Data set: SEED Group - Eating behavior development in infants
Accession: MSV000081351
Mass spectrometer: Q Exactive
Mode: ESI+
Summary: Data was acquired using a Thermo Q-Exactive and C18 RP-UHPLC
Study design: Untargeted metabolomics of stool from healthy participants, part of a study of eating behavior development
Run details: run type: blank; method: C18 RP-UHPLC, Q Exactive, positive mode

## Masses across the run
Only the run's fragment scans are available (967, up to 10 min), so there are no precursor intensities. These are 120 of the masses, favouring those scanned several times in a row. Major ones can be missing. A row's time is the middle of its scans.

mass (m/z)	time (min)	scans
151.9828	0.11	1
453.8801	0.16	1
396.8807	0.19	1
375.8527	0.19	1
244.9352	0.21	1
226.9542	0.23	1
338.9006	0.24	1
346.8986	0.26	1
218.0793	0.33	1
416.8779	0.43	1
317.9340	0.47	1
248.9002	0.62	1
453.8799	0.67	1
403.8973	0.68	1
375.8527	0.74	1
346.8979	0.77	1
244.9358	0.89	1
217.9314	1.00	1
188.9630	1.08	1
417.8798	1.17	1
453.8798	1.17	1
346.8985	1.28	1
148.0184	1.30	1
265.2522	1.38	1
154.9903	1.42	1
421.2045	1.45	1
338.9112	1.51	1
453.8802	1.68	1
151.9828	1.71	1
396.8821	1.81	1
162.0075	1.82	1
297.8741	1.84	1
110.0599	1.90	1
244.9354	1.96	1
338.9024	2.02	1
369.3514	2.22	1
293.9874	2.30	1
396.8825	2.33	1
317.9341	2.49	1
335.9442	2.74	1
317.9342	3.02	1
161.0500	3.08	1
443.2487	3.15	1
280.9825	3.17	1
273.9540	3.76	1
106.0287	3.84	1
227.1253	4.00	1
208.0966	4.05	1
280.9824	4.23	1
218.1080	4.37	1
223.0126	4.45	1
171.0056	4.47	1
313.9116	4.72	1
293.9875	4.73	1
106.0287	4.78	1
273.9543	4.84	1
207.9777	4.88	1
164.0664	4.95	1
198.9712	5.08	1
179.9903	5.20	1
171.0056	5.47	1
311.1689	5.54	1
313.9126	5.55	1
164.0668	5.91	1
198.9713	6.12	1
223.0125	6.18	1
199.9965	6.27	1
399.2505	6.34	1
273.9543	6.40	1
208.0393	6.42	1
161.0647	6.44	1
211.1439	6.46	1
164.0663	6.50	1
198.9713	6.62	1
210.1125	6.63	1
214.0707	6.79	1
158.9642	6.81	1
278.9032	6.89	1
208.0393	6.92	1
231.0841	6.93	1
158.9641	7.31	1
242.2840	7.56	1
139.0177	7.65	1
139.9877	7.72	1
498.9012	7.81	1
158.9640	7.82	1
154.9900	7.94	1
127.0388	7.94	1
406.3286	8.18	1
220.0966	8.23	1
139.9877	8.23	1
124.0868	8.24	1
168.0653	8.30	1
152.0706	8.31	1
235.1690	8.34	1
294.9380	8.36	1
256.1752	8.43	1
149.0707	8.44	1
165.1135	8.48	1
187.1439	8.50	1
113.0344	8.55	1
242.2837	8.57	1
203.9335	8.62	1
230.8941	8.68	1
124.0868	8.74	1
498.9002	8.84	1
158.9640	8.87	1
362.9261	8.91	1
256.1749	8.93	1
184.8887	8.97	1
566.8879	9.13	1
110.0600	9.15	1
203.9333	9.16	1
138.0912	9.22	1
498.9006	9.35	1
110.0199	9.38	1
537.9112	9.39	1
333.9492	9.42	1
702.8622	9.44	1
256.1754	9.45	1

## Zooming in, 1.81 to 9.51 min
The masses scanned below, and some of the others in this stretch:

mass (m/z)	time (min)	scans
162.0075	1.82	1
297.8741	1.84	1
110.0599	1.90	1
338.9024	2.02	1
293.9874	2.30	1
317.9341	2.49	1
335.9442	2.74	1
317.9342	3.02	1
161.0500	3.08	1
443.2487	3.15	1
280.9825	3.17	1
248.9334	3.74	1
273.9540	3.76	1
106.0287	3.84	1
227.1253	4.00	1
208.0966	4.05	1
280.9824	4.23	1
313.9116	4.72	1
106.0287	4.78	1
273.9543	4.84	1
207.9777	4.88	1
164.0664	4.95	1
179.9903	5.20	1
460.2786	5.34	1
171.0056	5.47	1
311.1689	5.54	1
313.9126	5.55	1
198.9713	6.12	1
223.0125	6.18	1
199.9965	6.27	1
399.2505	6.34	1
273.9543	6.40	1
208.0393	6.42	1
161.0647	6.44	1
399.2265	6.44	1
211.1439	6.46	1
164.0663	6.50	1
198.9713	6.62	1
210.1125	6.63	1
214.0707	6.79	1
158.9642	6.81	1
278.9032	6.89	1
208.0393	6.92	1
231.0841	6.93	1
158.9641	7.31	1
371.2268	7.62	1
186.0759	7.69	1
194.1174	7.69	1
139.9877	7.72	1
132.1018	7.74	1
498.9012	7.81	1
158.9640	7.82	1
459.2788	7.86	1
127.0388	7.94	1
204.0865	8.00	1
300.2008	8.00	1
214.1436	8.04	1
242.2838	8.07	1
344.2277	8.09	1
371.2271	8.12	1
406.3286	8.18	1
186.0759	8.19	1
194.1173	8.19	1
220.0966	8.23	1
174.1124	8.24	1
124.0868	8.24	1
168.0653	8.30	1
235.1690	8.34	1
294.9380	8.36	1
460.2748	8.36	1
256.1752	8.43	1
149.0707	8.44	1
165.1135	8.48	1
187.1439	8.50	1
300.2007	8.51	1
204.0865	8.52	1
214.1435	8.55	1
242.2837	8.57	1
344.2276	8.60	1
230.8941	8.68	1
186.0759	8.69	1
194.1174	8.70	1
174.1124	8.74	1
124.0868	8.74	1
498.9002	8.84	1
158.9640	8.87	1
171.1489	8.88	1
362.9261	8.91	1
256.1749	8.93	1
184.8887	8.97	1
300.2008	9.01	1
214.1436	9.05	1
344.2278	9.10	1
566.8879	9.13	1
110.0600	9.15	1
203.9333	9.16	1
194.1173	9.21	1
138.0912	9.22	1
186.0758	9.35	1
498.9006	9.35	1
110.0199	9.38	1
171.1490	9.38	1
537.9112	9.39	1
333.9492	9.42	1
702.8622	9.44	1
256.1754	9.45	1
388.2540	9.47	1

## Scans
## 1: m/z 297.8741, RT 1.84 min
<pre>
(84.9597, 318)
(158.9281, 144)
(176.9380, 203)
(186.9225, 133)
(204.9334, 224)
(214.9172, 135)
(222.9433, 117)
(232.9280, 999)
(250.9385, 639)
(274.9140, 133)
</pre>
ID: Reads as inorganic or metal-containing ion. (p = 0.80)

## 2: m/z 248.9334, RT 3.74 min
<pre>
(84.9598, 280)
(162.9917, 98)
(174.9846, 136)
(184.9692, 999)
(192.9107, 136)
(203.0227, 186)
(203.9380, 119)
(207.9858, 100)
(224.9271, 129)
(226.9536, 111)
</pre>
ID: Reads as inorganic or metal-containing ion. (p = 0.80)

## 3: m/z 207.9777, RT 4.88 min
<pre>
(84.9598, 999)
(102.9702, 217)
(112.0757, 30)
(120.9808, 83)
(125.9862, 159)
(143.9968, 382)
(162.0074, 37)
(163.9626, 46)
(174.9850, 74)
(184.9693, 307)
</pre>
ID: Reads as inorganic or metal-containing ion. (p = 0.80)

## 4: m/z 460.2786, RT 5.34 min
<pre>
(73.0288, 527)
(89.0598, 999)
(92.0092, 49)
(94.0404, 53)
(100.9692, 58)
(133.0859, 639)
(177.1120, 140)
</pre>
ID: Fragments with one fitting formula: 133.0859 C6H13O3+, 89.0598 C4H9O2+, 73.0288 C3H5O2+. Often a marker: 133.0859 (polyethylene glycol unit), 89.0598 (polyethylene glycol unit); isomers are possible. Formula: undetermined. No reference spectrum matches.

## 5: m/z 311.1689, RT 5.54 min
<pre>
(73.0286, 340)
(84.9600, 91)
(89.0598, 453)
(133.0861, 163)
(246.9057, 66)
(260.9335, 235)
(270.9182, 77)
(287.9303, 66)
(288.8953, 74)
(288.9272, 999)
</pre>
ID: Fragments with one fitting formula: 133.0861 C6H13O3+, 89.0598 C4H9O2+, 73.0286 C3H5O2+. Often a marker: 133.0861 (polyethylene glycol unit), 89.0598 (polyethylene glycol unit); isomers are possible. Formula: undetermined. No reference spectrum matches.

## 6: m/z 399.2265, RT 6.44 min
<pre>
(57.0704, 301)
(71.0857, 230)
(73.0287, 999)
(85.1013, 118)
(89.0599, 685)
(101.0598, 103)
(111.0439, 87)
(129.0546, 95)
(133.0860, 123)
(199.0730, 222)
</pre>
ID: Fragments with one fitting formula: 133.0860 C6H13O3+, 89.0599 C4H9O2+, 73.0287 C3H5O2+, 71.0857 C5H11+, 57.0704 C4H9+. Often a marker: 89.0599 (polyethylene glycol unit); isomers are possible. Formula: undetermined. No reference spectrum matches.

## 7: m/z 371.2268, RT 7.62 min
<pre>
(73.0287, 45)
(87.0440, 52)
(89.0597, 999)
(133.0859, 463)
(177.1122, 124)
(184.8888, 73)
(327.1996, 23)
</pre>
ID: Fragments: 177.1122 C8H17O4+, 133.0859 C6H13O3+, 89.0597 C4H9O2+. [M+H]+ of C16H34O9: Octaethylene glycol, OCCOCCOCCOCCOCCOCCOCCOCCO. (p = 0.91).
Candidates for C16H34O9 [M+H]+, with the chance of each:
  Octaethylene glycol, OCCOCCOCCOCCOCCOCCOCCOCCO (0.91)
  none of these (0.09)

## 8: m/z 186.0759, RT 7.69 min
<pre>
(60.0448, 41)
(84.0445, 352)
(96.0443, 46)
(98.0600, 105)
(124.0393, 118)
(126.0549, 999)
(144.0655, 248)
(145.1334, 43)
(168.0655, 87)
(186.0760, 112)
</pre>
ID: Assigned product ions: 144.0655 C6H10NO3+, 126.0549 C6H8NO2+, 124.0393 C6H6NO2+, 84.0445 C4H6NO+. The ion is C8H12NO4+. (p = 1.00)

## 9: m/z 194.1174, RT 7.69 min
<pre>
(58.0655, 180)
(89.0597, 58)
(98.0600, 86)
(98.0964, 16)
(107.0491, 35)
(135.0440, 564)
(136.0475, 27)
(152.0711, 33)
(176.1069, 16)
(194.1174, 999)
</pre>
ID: The ion is C11H16NO2+. (p = 0.99).
Candidates for C11H16NO2 [M]+, with the chance of each:
  C[N+](C)(C)CC(=O)c1ccc(O)cc1 (in silico) (0.06)
  (4-carboxyphenyl)methyl-trimethylazanium, C[N+](C)(C)Cc1ccc(C(=O)O)cc1 (0.04)
  none of these (0.90)

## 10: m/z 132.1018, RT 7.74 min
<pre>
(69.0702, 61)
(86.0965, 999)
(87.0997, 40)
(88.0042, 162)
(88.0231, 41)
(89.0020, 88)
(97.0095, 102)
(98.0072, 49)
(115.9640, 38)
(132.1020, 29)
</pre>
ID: Likely formula C6H13NO2 ([M+H]+, ion C6H14NO2+). (p = 1.00).
Candidates for C6H13NO2 [M+H]+, with the chance of each:
  Leucine, CC(C)CC(N)C(=O)O (0.12)
  Isoleucine, CCC(C)C(N)C(=O)O (0.06)
  Norleucine, CCCCC(N)C(=O)O (0.04)
  none of these (0.78)

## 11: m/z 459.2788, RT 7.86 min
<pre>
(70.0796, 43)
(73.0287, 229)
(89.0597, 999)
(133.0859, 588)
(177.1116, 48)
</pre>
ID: [M+H]+ of C20H42O11: decaethylene glycol, OCCOCCOCCOCCOCCOCCOCCOCCOCCOCCO. (p = 0.91). Class: Organooxygen compounds.
Candidates for C20H42O11 [M+H]+, with the chance of each:
  decaethylene glycol, OCCOCCOCCOCCOCCOCCOCCOCCOCCOCCO (0.91)
  none of these (0.09)

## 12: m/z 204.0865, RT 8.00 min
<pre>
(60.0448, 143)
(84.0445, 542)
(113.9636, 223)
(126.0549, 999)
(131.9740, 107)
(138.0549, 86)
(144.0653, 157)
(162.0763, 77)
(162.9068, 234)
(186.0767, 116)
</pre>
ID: The ion is C8H14NO5+. (p = 1.00)

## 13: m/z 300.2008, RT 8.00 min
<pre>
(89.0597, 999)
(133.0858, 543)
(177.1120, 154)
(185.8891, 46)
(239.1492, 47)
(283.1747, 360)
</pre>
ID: [M+NH4]+ of C12H26O7: Hexaethylene glycol, OCCOCCOCCOCCOCCOCCO. (p = 0.94).
Candidates for C12H26O7 [M+NH4]+, with the chance of each:
  Hexaethylene glycol, OCCOCCOCCOCCOCCOCCO (0.94)
  none of these (0.06)

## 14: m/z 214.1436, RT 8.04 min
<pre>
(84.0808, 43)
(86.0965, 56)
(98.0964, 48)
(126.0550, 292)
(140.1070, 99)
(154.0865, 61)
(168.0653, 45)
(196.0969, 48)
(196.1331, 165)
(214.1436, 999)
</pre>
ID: The ion is C11H20NO3+. (p = 0.99)

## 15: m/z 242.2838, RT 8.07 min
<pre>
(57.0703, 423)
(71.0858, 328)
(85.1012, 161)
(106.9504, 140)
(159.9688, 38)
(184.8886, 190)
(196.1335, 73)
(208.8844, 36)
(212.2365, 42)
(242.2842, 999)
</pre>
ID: The ion is C16H36N+. (p = 1.00)

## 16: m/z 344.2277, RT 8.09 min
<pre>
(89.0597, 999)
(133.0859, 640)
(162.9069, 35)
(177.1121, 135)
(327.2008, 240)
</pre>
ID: Fragments: 327.2008 C14H31O8+, 133.0859 C6H13O3+, 89.0597 C4H9O2+. [M+NH4]+ of C14H30O8: heptaethylene glycol, OCCOCCOCCOCCOCCOCCOCCO. (p = 0.96).
Candidates for C14H30O8 [M+NH4]+, with the chance of each:
  heptaethylene glycol, OCCOCCOCCOCCOCCOCCOCCO (0.96)
  none of these (0.04)

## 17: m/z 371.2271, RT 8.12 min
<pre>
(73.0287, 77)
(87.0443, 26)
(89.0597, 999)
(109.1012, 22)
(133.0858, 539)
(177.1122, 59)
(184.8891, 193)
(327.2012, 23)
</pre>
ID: Fragments: 177.1122 C8H17O4+, 133.0858 C6H13O3+, 89.0597 C4H9O2+, 73.0287 C3H5O2+. [M+H]+ of C16H34O9: Octaethylene glycol, OCCOCCOCCOCCOCCOCCOCCOCCO. (p = 0.90). Class: Organooxygen compounds.
Candidates for C16H34O9 [M+H]+, with the chance of each:
  Octaethylene glycol, OCCOCCOCCOCCOCCOCCOCCOCCO (0.90)
  none of these (0.10)

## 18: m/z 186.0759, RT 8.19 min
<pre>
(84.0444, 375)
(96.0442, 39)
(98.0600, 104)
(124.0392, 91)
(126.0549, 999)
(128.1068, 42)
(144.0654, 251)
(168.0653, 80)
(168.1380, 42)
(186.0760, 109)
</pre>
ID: Assigned ions: 144.0654 C6H10NO3+, 126.0549 C6H8NO2+, 84.0444 C4H6NO+. The ion is C8H12NO4+. (p = 1.00)

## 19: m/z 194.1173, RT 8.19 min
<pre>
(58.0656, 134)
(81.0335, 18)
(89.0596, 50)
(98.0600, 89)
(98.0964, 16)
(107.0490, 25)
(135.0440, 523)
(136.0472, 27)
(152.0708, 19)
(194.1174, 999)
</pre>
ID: The ion is C11H16NO2+. (p = 0.99).
Candidates for C11H16NO2 [M]+, with the chance of each:
  C[N+](C)(C)CC(=O)c1ccc(O)cc1 (in silico) (0.06)
  (4-carboxyphenyl)methyl-trimethylazanium, C[N+](C)(C)Cc1ccc(C(=O)O)cc1 (0.04)
  none of these (0.90)

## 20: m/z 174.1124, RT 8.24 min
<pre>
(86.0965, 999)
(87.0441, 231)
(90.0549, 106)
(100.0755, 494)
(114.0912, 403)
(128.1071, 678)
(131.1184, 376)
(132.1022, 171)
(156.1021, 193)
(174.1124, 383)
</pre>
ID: Likely formula C8H15NO3 ([M+H]+, ion C8H16NO3+). (p = 0.99). Class: Carboxylic acids and derivatives.
Candidates for C8H15NO3 [M+H]+, with the chance of each:
  N-acetyl-l-leucine, CC(=O)NC(CC(C)C)C(=O)O (0.30)
  N-Acetyl-allo-isoleucine, CCC(C)C(NC(C)=O)C(=O)O (0.07)
  N-acetyl-d-norleucine, CCCCC(NC(C)=O)C(=O)O (0.04)
  none of these (0.59)

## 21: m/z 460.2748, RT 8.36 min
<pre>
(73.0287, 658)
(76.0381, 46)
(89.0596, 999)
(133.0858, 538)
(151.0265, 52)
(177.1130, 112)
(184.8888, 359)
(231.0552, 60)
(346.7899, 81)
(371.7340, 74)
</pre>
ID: Likely formula C19H38O11 ([M+NH4]+, ion C19H42NO11+). (p = 0.93). Class: Carboxylic acids and derivatives.
Candidates for C19H38O11 [M+NH4]+, with the chance of each:
  O=COCCOCCOCCOCCOCCOCCOCCOCCOCCO (in silico) (0.21)
  none of these (0.79)

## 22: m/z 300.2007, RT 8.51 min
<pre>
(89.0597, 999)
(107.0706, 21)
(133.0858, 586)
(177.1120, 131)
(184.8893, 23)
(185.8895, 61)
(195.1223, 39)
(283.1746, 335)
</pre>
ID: [M+NH4]+ of C12H26O7: Hexaethylene glycol, OCCOCCOCCOCCOCCOCCO. (p = 0.94).
Candidates for C12H26O7 [M+NH4]+, with the chance of each:
  Hexaethylene glycol, OCCOCCOCCOCCOCCOCCO (0.94)
  none of these (0.06)

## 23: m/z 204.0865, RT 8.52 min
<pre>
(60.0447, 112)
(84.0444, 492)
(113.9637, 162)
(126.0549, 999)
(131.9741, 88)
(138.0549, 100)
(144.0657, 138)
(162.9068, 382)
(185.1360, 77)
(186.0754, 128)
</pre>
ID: Assigned product ions: 126.0549 C6H8NO2+, 84.0444 C4H6NO+. The ion is C8H14NO5+. (p = 1.00).
Candidates for C8H15NO6 [M+H-H2O]+, with the chance of each:
  N-acetylglucosamine, CC(=O)NC1C(O)OC(CO)C(O)C1O (0.15)
  none of these (0.85)

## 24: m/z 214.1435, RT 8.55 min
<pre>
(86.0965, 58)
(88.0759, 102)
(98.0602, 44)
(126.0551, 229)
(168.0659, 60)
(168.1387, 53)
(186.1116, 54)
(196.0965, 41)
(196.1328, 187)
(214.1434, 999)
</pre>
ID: Peaks explained: 196.1328 C11H18NO2+, 186.1116 C9H16NO3+, 168.1387 C10H18NO+, 126.0551 C6H8NO2+, 88.0759 C4H10NO+, 86.0965 C5H12N+. The ion is C11H20NO3+. (p = 0.99)

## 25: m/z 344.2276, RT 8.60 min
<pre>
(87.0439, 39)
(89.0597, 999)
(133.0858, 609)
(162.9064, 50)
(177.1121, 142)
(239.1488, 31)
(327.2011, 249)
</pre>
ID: [M+NH4]+ of C14H30O8: heptaethylene glycol, OCCOCCOCCOCCOCCOCCOCCO. (p = 0.96).
Candidates for C14H30O8 [M+NH4]+, with the chance of each:
  heptaethylene glycol, OCCOCCOCCOCCOCCOCCOCCO (0.96)
  none of these (0.04)

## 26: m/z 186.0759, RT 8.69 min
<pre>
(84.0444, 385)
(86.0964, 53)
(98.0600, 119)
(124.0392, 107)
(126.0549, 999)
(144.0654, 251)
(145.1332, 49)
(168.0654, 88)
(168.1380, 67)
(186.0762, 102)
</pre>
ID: Assigned ions: 144.0654 C6H10NO3+, 126.0549 C6H8NO2+, 98.0600 C5H8NO+, 84.0444 C4H6NO+. The ion is C8H12NO4+. (p = 1.00).
Candidates, with the chance of each:
  CC(=O)NC1C2OCC(O2)C(O)C1O as [M+H-H2O]+ (0.06)
  N-acetylglucosamine, CC(=O)NC1C(O)OC(CO)C(O)C1O as [M+H-2H2O]+ (0.05)
  CC(=O)NC1=CC(O)C(CO)OC1O as [M+H-H2O]+ (0.03)
  none of these (0.86)

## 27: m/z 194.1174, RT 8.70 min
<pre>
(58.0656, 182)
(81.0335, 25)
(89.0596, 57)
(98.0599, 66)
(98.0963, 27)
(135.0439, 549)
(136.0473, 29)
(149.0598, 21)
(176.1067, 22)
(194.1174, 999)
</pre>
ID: Assigned ions: 135.0439 C8H7O2+, 98.0963 C6H12N+, 98.0599 C5H8NO+, 58.0656 C3H8N+. The ion is C11H16NO2+. (p = 0.99).
Candidates for C11H16NO2 [M]+, with the chance of each:
  C[N+](C)(C)CC(=O)c1ccc(O)cc1 (in silico) (0.06)
  (4-carboxyphenyl)methyl-trimethylazanium, C[N+](C)(C)Cc1ccc(C(=O)O)cc1 (0.04)
  none of these (0.90)

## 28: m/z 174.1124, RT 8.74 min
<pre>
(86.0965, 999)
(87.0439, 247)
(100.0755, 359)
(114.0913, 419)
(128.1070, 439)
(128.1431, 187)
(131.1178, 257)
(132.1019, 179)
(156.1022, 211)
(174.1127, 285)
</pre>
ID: Peaks explained: 128.1070 C7H14NO+, 86.0965 C5H12N+. Likely formula C8H15NO3 ([M+H]+, ion C8H16NO3+). (p = 0.99).
Candidates for C8H15NO3 [M+H]+, with the chance of each:
  N-acetyl-l-leucine, CC(=O)NC(CC(C)C)C(=O)O (0.30)
  N-Acetyl-allo-isoleucine, CCC(C)C(NC(C)=O)C(=O)O (0.07)
  N-acetyl-d-norleucine, CCCCC(NC(C)=O)C(=O)O (0.04)
  none of these (0.59)

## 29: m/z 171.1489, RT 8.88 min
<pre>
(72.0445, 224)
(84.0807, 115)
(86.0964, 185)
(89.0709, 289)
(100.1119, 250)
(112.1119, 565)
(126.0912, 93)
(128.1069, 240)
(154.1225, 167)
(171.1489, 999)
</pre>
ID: Assigned ions: 128.1069 C7H14NO+, 112.1119 C7H14N+, 100.1119 C6H14N+, 89.0709 C3H9N2O+. Likely formula C9H18N2O ([M+H]+, ion C9H19N2O+). (p = 0.83)

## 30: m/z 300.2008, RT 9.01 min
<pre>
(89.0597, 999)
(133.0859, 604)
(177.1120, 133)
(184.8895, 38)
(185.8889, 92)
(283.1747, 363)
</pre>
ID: [M+NH4]+ of C12H26O7: Hexaethylene glycol, OCCOCCOCCOCCOCCOCCO. (p = 0.94). Class: Organooxygen compounds.
Candidates for C12H26O7 [M+NH4]+, with the chance of each:
  Hexaethylene glycol, OCCOCCOCCOCCOCCOCCO (0.94)
  none of these (0.06)

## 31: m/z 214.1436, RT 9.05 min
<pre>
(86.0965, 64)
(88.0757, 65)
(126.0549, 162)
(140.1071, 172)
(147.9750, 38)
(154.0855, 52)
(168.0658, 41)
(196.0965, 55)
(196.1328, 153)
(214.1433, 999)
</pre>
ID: The ion is C11H20NO3+. (p = 1.00)

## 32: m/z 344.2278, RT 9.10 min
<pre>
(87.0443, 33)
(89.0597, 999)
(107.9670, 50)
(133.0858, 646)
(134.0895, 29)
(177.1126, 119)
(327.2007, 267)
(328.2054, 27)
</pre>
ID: [M+NH4]+ of C14H30O8: heptaethylene glycol, OCCOCCOCCOCCOCCOCCOCCO. (p = 0.96). Class: Organooxygen compounds.
Candidates for C14H30O8 [M+NH4]+, with the chance of each:
  heptaethylene glycol, OCCOCCOCCOCCOCCOCCOCCO (0.96)
  none of these (0.04)

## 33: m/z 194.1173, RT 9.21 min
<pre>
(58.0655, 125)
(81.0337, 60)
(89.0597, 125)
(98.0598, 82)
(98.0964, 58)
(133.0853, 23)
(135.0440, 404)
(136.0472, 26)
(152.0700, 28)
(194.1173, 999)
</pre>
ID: The ion is C11H16NO2+. (p = 0.99).
Candidates for C11H16NO2 [M]+, with the chance of each:
  C[N+](C)(C)CC(=O)c1ccc(O)cc1 (in silico) (0.06)
  (4-carboxyphenyl)methyl-trimethylazanium, C[N+](C)(C)Cc1ccc(C(=O)O)cc1 (0.04)
  none of these (0.90)

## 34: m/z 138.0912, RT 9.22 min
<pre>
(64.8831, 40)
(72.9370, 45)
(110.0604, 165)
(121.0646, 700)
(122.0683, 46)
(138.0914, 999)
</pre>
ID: Assigned ions: 121.0646 C8H9O+, 110.0604 C6H8NO+. Likely formula C8H11NO ([M+H]+, ion C8H12NO+). (p = 0.98).
Candidates for C8H11NO [M+H]+, with the chance of each:
  Tyramine, NCCc1ccc(O)cc1 (0.37)
  4-Methoxybenzylamine, COc1ccc(CN)cc1 (0.08)
  3-amino-3-methylcyclohepta-1,4,6-trien-1-ol, CC1(N)C=CC=CC(O)=C1 (0.05)
  none of these (0.50)

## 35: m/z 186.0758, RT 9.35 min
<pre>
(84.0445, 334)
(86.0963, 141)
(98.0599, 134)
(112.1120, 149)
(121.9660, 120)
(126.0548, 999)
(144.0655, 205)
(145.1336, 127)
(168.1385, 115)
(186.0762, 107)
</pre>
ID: Peaks explained: 126.0548 C6H8NO2+, 84.0445 C4H6NO+. The ion is C8H12NO4+. (p = 1.00).
Candidates, with the chance of each:
  CC(=O)NC1C2OCC(O2)C(O)C1O as [M+H-H2O]+ (0.06)
  N-acetylglucosamine, CC(=O)NC1C(O)OC(CO)C(O)C1O as [M+H-2H2O]+ (0.05)
  CC(=O)NC1=CC(O)C(CO)OC1O as [M+H-H2O]+ (0.03)
  none of these (0.86)

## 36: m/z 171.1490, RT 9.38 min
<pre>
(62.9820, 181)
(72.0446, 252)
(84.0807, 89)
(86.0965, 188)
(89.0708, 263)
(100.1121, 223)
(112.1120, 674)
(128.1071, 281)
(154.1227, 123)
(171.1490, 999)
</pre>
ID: Likely formula C9H18N2O ([M+H]+, ion C9H19N2O+). (p = 0.84)

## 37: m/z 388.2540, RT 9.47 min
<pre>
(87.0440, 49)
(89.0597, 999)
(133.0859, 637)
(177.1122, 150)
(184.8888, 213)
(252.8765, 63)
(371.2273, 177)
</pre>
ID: Peaks explained: 133.0859 C6H13O3+, 89.0597 C4H9O2+. [M+NH4]+ of C16H34O9: Octaethylene glycol, OCCOCCOCCOCCOCCOCCOCCOCCO. (p = 0.91).
Candidates for C16H34O9 [M+NH4]+, with the chance of each:
  Octaethylene glycol, OCCOCCOCCOCCOCCOCCOCCOCCO (0.91)
  none of these (0.09)

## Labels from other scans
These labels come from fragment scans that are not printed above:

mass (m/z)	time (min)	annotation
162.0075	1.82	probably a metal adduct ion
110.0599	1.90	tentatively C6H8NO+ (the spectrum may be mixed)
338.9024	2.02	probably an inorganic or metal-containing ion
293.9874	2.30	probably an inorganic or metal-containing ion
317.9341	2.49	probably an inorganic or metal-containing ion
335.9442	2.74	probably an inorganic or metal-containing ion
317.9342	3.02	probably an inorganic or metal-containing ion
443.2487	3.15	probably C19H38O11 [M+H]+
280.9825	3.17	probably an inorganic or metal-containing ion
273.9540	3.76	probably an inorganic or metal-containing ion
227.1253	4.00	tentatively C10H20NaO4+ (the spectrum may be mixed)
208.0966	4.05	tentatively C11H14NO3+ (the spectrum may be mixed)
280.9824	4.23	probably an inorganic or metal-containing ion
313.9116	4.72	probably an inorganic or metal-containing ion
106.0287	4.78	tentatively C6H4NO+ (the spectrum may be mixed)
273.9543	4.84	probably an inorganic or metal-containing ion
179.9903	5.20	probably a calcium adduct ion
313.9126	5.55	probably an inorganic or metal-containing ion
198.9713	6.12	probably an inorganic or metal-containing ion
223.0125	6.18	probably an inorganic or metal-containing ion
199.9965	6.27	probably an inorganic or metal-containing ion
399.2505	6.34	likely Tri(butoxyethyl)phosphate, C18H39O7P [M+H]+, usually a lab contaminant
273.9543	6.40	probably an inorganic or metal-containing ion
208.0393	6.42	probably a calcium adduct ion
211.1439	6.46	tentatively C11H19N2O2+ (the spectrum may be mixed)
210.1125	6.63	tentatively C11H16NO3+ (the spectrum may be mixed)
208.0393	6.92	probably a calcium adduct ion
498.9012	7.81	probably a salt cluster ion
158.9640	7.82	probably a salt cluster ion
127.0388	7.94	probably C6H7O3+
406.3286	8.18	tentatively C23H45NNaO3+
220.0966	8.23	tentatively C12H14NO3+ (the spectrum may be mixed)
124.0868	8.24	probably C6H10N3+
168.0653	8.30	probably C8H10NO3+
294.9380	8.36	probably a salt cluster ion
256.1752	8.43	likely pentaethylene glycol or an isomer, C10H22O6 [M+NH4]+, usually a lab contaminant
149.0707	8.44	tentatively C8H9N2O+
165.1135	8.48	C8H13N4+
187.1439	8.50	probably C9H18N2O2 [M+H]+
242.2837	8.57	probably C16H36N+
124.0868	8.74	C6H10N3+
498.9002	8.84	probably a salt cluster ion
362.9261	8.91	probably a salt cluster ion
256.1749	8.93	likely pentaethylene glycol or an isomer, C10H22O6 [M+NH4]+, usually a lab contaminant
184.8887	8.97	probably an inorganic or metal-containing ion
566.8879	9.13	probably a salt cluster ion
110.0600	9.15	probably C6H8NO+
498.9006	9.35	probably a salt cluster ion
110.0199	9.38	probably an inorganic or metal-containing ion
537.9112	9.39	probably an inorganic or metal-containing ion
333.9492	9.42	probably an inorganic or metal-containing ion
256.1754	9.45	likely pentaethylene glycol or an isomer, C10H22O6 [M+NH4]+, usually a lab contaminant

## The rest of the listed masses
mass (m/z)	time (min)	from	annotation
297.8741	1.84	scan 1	probably an inorganic or metal-containing ion
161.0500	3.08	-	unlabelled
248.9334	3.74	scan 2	probably an inorganic or metal-containing ion
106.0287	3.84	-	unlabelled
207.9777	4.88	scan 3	probably an inorganic or metal-containing ion
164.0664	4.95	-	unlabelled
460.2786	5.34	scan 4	unlabelled
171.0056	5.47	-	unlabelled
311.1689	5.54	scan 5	unlabelled
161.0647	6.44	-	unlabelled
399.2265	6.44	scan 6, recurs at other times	unlabelled (perhaps background, or a peak's tail)
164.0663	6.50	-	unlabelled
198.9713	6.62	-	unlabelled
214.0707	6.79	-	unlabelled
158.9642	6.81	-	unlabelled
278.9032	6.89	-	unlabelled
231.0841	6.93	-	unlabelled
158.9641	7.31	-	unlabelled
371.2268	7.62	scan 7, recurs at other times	Octaethylene glycol, C16H34O9 [M+H]+, usually a lab contaminant (perhaps background, or a peak's tail)
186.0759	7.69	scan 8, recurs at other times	C8H12NO4+ (perhaps background, or a peak's tail)
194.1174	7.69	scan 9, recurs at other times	C11H16NO2+ (perhaps background, or a peak's tail)
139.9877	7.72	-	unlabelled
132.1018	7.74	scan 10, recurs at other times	probably C6H13NO2 [M+H]+ (perhaps background, or a peak's tail)
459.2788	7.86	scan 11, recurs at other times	decaethylene glycol, C20H42O11 [M+H]+, usually a lab contaminant (perhaps background, or a peak's tail)
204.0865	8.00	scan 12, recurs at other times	C8H14NO5+ (perhaps background, or a peak's tail)
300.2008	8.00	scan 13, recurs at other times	Hexaethylene glycol, C12H26O7 [M+NH4]+, usually a lab contaminant (perhaps background, or a peak's tail)
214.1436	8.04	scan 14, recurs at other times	C11H20NO3+ (perhaps background, or a peak's tail)
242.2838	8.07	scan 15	C16H36N+
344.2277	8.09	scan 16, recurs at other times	heptaethylene glycol, C14H30O8 [M+NH4]+, usually a lab contaminant (perhaps background, or a peak's tail)
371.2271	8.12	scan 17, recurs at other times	Octaethylene glycol, C16H34O9 [M+H]+, usually a lab contaminant (perhaps background, or a peak's tail)
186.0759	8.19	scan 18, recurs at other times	C8H12NO4+ (perhaps background, or a peak's tail)
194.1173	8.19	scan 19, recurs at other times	C11H16NO2+ (perhaps background, or a peak's tail)
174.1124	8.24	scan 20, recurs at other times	probably C8H15NO3 [M+H]+ (perhaps background, or a peak's tail)
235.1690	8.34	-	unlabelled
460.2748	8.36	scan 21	probably C19H38O11 [M+NH4]+
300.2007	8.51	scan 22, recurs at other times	Hexaethylene glycol, C12H26O7 [M+NH4]+, usually a lab contaminant (perhaps background, or a peak's tail)
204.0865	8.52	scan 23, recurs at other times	C8H14NO5+ (perhaps background, or a peak's tail)
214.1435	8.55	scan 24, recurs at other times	C11H20NO3+ (perhaps background, or a peak's tail)
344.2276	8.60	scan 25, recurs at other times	heptaethylene glycol, C14H30O8 [M+NH4]+, usually a lab contaminant (perhaps background, or a peak's tail)
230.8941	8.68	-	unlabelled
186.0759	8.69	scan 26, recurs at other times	C8H12NO4+ (perhaps background, or a peak's tail)
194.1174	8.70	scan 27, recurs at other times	C11H16NO2+ (perhaps background, or a peak's tail)
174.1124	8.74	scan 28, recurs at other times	probably C8H15NO3 [M+H]+ (perhaps background, or a peak's tail)
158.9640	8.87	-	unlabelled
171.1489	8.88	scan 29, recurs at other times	probably C9H18N2O [M+H]+ (perhaps background, or a peak's tail)
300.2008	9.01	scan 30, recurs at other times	Hexaethylene glycol, C12H26O7 [M+NH4]+, usually a lab contaminant (perhaps background, or a peak's tail)
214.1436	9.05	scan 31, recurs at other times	C11H20NO3+ (perhaps background, or a peak's tail)
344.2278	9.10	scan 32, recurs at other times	heptaethylene glycol, C14H30O8 [M+NH4]+, usually a lab contaminant (perhaps background, or a peak's tail)
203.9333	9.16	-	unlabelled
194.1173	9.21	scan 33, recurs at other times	C11H16NO2+ (perhaps background, or a peak's tail)
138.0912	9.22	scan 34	probably C8H11NO [M+H]+
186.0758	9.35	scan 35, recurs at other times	C8H12NO4+ (perhaps background, or a peak's tail)
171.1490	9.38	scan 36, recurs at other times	probably C9H18N2O [M+H]+ (perhaps background, or a peak's tail)
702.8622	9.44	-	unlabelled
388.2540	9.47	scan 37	Octaethylene glycol, C16H34O9 [M+NH4]+, usually a lab contaminant